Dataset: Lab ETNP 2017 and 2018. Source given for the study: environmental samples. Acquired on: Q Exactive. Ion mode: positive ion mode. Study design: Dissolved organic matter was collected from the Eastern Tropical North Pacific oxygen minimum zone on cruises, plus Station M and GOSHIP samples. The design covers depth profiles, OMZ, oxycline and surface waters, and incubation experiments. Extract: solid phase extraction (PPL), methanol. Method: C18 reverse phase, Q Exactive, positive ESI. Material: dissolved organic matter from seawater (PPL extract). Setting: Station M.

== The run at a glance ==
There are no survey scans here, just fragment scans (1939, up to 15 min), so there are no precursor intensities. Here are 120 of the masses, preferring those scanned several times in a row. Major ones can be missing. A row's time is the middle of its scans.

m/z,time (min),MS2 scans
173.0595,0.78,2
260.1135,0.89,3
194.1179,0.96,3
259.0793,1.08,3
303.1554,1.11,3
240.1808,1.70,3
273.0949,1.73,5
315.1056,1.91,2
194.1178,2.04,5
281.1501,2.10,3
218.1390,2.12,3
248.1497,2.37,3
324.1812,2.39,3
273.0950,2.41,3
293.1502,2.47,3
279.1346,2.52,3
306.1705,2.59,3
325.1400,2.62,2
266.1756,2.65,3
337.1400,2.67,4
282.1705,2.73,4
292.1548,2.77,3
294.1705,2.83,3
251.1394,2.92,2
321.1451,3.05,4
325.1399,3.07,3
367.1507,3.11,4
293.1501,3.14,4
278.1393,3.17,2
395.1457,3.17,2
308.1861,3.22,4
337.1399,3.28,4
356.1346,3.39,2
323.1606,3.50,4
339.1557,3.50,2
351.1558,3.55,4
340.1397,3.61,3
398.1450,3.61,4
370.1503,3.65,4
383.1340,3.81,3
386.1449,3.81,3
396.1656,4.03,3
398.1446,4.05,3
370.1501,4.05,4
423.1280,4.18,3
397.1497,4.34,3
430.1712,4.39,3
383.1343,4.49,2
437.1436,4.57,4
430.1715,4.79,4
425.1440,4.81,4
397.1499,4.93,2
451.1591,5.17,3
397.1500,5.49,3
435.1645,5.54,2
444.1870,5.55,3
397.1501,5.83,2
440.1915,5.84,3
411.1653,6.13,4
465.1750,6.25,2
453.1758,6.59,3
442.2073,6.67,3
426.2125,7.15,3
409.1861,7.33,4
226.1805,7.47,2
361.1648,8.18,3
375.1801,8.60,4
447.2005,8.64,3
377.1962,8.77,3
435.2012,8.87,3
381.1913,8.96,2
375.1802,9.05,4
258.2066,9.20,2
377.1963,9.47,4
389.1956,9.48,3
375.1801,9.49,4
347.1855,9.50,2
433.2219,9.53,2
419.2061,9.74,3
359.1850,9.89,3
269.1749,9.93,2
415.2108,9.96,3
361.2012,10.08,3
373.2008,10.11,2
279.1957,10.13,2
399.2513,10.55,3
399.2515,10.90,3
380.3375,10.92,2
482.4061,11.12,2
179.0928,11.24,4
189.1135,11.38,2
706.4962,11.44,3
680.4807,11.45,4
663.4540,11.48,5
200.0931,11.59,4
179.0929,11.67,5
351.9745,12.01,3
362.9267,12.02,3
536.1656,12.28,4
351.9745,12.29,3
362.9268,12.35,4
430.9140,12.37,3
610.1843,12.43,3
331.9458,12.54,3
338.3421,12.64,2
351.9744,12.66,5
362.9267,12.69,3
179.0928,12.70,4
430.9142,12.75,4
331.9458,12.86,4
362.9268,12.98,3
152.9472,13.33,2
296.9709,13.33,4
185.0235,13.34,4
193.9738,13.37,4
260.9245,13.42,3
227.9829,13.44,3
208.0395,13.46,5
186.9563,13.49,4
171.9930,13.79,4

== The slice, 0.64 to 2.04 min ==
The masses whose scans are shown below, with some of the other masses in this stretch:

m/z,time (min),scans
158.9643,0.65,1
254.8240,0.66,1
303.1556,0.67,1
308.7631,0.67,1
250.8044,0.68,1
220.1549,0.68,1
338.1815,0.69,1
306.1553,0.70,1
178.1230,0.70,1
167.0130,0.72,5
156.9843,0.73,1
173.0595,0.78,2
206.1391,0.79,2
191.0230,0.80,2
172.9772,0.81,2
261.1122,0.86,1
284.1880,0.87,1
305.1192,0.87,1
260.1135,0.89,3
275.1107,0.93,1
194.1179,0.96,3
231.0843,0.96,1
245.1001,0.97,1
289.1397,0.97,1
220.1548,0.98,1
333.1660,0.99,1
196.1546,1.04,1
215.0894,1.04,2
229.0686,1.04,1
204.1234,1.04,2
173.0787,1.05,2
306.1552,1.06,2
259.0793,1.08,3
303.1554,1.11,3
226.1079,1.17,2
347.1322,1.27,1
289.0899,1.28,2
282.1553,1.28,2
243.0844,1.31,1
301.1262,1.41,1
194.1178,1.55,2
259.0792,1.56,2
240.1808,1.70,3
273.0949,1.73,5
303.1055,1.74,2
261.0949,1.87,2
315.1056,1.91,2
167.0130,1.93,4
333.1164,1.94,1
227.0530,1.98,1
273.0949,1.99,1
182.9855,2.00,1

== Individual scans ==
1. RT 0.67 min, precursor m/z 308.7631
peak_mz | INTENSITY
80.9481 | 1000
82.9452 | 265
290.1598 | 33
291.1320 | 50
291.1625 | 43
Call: Likely inorganic or metal-containing ion. Estimated probability 0.80.

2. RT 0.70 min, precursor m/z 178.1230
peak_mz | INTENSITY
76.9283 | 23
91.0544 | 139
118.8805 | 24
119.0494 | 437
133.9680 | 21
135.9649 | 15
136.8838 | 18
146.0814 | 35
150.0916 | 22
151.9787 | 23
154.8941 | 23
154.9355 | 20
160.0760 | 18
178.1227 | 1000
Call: Ion formula C11H16NO+; adduct and structure open. This scan alone may not settle the call. Estimated probability 0.96.
Annotated peaks:
- 178.1227: C11H16NO+ (precursor)
- 150.0916: C9H12NO+
- 119.0494: C8H7O+
- 91.0544: C7H7+

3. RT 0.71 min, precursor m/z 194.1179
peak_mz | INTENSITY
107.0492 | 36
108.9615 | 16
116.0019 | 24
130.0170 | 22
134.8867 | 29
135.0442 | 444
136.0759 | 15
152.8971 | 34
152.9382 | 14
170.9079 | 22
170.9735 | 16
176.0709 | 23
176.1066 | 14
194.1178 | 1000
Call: Ion formula C11H16NO2+; adduct and structure open. This scan alone may not settle the call. Estimated probability 0.96.
Annotated peaks:
- 194.1178: C11H16NO2+ (precursor)
- 135.0442: C8H7O2+
- 107.0492: C7H7O+

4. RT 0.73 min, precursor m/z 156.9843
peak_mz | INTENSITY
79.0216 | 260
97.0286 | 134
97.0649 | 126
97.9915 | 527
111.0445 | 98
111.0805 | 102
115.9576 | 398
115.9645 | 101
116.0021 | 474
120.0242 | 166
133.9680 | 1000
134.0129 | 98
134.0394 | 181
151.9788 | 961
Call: Unassigned.

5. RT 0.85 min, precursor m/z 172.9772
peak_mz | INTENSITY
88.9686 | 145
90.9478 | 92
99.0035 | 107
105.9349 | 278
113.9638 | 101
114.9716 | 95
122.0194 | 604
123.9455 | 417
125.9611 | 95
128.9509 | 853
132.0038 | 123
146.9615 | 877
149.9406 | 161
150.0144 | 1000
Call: Likely inorganic or metal-containing ion. Estimated probability 0.80.

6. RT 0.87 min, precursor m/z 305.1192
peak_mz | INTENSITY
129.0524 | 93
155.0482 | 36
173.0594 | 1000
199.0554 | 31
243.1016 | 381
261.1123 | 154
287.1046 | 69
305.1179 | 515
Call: Tentative composition C20H17O3+. Estimated probability 0.61.
Annotated peaks:
- 305.1179: C20H17O3+ (precursor)
- 173.0594: C11H9O2+

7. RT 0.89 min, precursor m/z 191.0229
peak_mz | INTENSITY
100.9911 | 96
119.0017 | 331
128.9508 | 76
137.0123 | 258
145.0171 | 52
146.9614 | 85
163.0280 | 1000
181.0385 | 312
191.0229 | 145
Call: Likely metal adduct ion. Estimated probability 0.63.

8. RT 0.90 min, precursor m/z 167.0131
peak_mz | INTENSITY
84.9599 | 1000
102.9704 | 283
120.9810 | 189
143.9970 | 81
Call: Likely inorganic or metal-containing ion. Estimated probability 0.80.

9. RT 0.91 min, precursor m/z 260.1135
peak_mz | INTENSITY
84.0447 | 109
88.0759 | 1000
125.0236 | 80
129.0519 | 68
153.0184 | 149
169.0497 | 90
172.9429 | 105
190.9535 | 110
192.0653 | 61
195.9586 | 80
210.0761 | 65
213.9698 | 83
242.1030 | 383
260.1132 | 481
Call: Tentative composition C11H18NO6+. This scan alone may not settle the call. Estimated probability 0.68.
Annotated peaks:
- 260.1132: C11H18NO6+ (precursor)
- 242.1030: C11H16NO5+
- 210.0761: C10H12NO4+
- 192.0653: C10H10NO3+
- 169.0497: C8H9O4+
- 125.0236: C6H5O3+
- 88.0759: C4H10NO+
- 84.0447: C4H6NO+

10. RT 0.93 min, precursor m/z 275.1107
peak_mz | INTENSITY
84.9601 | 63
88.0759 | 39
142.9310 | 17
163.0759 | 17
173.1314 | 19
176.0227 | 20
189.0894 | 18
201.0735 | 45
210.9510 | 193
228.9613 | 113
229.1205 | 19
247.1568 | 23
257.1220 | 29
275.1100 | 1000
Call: Tentative composition C10H20NaO7+. This scan alone may not settle the call.

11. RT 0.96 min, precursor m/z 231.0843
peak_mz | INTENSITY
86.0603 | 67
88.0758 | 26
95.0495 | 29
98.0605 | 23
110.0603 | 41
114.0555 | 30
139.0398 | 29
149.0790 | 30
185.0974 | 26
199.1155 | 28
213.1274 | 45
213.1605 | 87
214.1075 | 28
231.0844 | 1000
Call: Ion formula C8H16NaO6+; adduct and structure open. This scan alone may not settle the call.

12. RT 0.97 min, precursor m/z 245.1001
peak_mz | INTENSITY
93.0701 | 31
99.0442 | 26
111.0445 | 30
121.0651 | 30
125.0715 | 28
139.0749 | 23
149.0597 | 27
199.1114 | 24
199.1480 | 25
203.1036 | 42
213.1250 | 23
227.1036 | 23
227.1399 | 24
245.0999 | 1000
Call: Tentative composition C9H18NaO6+. This scan alone may not settle the call.

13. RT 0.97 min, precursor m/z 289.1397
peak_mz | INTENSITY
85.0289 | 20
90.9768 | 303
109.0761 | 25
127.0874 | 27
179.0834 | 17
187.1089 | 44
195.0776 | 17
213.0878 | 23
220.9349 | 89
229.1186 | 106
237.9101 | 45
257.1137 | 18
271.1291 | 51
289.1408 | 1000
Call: Tentative composition C12H21N2O6+.

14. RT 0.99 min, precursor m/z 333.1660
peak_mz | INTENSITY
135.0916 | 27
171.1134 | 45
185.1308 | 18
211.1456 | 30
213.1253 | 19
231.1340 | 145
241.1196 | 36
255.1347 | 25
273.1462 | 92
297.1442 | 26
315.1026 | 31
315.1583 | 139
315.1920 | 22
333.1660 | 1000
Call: Ion C14H25N2O7+, likely [M+H]+ of C14H24N2O7; structure open.

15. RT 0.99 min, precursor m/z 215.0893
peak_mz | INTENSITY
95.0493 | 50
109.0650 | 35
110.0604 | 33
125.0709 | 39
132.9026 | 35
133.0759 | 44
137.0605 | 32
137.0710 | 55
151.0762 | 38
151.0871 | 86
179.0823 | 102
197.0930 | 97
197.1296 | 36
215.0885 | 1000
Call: Tentative composition C8H16NaO5+. This scan alone may not settle the call.

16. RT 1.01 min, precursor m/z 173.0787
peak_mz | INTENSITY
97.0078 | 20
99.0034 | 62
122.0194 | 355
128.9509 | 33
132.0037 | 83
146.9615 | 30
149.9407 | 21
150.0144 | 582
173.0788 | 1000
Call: Tentative composition C6H14NaO4+. This scan alone may not settle the call.

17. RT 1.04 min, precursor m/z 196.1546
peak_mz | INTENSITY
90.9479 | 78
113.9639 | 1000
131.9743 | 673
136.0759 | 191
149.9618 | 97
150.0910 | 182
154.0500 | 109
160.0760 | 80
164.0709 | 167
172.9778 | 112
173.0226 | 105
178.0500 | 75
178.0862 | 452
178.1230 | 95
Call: Likely inorganic or metal-containing ion. This scan alone may not settle the call. Estimated probability 0.78.

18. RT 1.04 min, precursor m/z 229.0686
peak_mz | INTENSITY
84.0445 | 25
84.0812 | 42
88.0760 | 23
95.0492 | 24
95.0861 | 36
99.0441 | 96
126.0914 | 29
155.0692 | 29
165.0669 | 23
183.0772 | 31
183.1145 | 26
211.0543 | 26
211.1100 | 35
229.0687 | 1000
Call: Mass differences fit C2H2O3 to 155.0692. Low-mass fragments fit 99.0441 C5H7O2+, 84.0445 C4H6NO+.

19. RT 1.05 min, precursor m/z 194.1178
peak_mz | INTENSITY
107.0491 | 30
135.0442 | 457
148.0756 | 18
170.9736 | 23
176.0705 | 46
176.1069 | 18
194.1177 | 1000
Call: Ion formula C11H16NO2+; adduct and structure open. Estimated probability 1.00.
Annotated peaks:
- 194.1177: C11H16NO2+ (precursor)
- 148.0756: C9H10NO+
- 135.0442: C8H7O2+
- 107.0491: C7H7O+

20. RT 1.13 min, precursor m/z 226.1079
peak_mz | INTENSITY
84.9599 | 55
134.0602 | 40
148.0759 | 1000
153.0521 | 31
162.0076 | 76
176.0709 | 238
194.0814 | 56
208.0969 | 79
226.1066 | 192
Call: Ion C11H16NO4+, likely [M+H]+ of C11H15NO4; structure open. Estimated probability 0.98.
Annotated peaks:
- 226.1066: C11H16NO4+ (precursor)
- 208.0969: C11H14NO3+
- 194.0814: C10H12NO3+
- 176.0709: C10H10NO2+
- 148.0759: C9H10NO+
- 134.0602: C8H8NO+

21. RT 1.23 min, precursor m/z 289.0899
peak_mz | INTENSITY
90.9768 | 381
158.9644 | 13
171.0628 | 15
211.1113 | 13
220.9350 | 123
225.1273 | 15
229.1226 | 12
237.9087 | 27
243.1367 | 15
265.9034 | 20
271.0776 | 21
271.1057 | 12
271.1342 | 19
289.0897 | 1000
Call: Tentative composition C10H18NaO8+. The call may need more than this one scan.

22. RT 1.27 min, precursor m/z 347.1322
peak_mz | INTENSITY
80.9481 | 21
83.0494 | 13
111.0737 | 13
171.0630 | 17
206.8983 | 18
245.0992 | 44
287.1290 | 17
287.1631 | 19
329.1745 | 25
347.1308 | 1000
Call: Tentative composition C13H24NaO9+. This scan alone may not settle the call.

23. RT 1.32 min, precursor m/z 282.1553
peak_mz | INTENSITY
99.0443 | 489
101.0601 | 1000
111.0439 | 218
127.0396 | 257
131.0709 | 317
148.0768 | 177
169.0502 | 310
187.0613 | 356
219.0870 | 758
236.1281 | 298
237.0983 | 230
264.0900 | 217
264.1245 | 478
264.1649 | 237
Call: Tentative composition C11H24NO7+. This ion alone may not settle the call. Estimated probability 0.68.
Annotated peaks:
- 219.0870: C9H15O6+
- 187.0613: C8H11O5+
- 169.0502: C8H9O4+
- 148.0768: C9H10NO+
- 131.0709: C6H11O3+
- 127.0396: C6H7O3+
- 111.0439: C6H7O2+
- 101.0601: C5H9O2+
- 99.0443: C5H7O2+

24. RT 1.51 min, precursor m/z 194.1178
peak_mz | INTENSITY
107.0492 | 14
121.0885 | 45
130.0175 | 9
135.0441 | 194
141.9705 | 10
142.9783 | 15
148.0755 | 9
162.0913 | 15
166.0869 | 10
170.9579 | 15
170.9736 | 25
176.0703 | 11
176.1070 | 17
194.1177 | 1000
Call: Ion C11H16NO2+, likely [M+H]+ of C11H15NO2; structure open. Estimated probability 0.84.
Annotated peaks:
- 194.1177: C11H16NO2+ (precursor)
- 176.1070: C11H14NO+
- 166.0869: C9H12NO2+
- 162.0913: C10H12NO+
- 148.0755: C9H10NO+
- 135.0441: C8H7O2+
- 121.0885: C8H11N+•
- 107.0492: C7H7O+
Structure candidates for C11H15NO2 [M+H]+, most likely first:
- 2-phenyl-2-(propylamino)acetic acid, CCCNC(C(=O)O)c1ccccc1 0.13
- 2-phenyl-2-(trimethylazaniumyl)acetate, C[N+](C)(C)C(C(=O)[O-])c1ccccc1 0.07
- something else 0.80

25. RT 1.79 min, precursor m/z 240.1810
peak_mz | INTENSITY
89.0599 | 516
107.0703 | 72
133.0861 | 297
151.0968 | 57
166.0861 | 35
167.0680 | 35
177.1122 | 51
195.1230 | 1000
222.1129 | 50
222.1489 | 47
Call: Ion C10H26NO5+, likely [M+NH4]+ of C10H22O5; structure open. Estimated probability 0.93. Likely class: Organooxygen compounds.
Annotated peaks:
- 195.1230: C8H19O5+
- 177.1122: C8H17O4+
- 151.0968: C6H15O4+
- 107.0703: C4H11O3+
- 89.0599: C4H9O2+
Structure candidates for C10H22O5 [M+NH4]+, most likely first:
- 3,6,9,12-Tetraoxatetradecan-1-ol, CCOCCOCCOCCOCCO 0.43
- something else 0.57

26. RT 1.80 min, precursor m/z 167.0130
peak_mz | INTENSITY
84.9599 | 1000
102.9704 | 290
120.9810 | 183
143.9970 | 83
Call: Likely inorganic or metal-containing ion. Estimated probability 0.80.

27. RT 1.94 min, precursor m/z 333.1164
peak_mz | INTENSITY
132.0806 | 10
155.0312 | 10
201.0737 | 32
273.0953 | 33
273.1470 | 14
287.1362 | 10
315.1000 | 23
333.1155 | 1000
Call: Tentative composition C12H22NaO9+. Estimated probability 0.81.
Annotated peaks:
- 333.1155: C12H22NaO9+ (precursor)
- 273.0953: C10H18NaO7+
- 201.0737: C7H14NaO5+
- 155.0312: C5H8NaO4+

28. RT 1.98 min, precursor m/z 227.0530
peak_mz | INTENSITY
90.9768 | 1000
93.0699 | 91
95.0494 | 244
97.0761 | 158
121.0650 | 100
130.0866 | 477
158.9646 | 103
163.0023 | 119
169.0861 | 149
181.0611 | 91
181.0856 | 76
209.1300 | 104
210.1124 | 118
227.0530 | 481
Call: Ion formula C8H12NaO6+; adduct and structure open. This ion alone may not settle the call.

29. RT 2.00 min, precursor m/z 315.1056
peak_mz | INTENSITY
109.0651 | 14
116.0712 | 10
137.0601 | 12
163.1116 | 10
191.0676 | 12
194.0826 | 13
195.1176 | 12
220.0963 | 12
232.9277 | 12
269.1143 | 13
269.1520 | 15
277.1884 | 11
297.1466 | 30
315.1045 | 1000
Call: Tentative composition C12H20NaO8+. This ion alone may not settle the call.

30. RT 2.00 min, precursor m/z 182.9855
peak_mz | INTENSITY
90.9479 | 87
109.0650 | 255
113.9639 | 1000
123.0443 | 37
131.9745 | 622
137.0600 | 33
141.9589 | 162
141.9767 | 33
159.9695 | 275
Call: Reads as iron adduct ion (FeC5H7N2O2+). This scan alone may not settle the call. Estimated probability 0.92.

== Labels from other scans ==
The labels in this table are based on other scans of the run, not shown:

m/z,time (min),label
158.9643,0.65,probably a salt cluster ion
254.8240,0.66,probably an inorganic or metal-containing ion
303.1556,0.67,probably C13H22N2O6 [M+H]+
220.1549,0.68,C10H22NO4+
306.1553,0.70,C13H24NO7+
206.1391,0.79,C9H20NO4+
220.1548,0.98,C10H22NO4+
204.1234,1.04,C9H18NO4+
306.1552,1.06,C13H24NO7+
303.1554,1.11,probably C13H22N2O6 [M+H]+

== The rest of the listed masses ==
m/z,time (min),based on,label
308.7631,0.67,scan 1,probably an inorganic or metal-containing ion
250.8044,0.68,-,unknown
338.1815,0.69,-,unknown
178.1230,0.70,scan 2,probably C11H16NO+
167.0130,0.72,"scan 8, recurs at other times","probably an inorganic or metal-containing ion (perhaps background, or a peak's tail)"
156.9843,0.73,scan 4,unknown
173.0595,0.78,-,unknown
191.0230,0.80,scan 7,probably a metal adduct ion
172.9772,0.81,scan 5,probably an inorganic or metal-containing ion
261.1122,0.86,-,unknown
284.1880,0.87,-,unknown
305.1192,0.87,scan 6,tentatively C20H17O3+
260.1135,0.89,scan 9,tentatively C11H18NO6+
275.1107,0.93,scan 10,tentatively C10H20NaO7+
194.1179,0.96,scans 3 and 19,probably C11H16NO2+
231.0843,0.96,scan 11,probably C8H16NaO6+
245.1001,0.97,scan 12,tentatively C9H18NaO6+
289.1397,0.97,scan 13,tentatively C12H21N2O6+
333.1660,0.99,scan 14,probably C14H24N2O7 [M+H]+
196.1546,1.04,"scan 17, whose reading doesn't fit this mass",unknown
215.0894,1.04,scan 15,tentatively C8H16NaO5+
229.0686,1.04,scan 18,unknown
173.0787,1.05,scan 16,tentatively C6H14NaO4+
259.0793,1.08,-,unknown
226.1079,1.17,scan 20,probably C11H15NO4 [M+H]+
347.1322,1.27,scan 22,tentatively C13H24NaO9+
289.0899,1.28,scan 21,tentatively C10H18NaO8+
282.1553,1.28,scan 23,tentatively C11H24NO7+
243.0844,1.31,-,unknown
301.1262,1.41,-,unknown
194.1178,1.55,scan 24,probably C11H15NO2 [M+H]+
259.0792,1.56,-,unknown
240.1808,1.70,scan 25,probably C10H22O5 [M+NH4]+
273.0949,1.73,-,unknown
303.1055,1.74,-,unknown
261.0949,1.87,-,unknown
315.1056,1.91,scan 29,tentatively C12H20NaO8+
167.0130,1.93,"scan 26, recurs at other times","probably an inorganic or metal-containing ion (perhaps background, or a peak's tail)"
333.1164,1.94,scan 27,tentatively C12H22NaO9+
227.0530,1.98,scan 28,probably C8H12NaO6+
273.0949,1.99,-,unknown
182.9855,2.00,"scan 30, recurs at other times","probably an iron adduct ion (perhaps background, or a peak's tail)"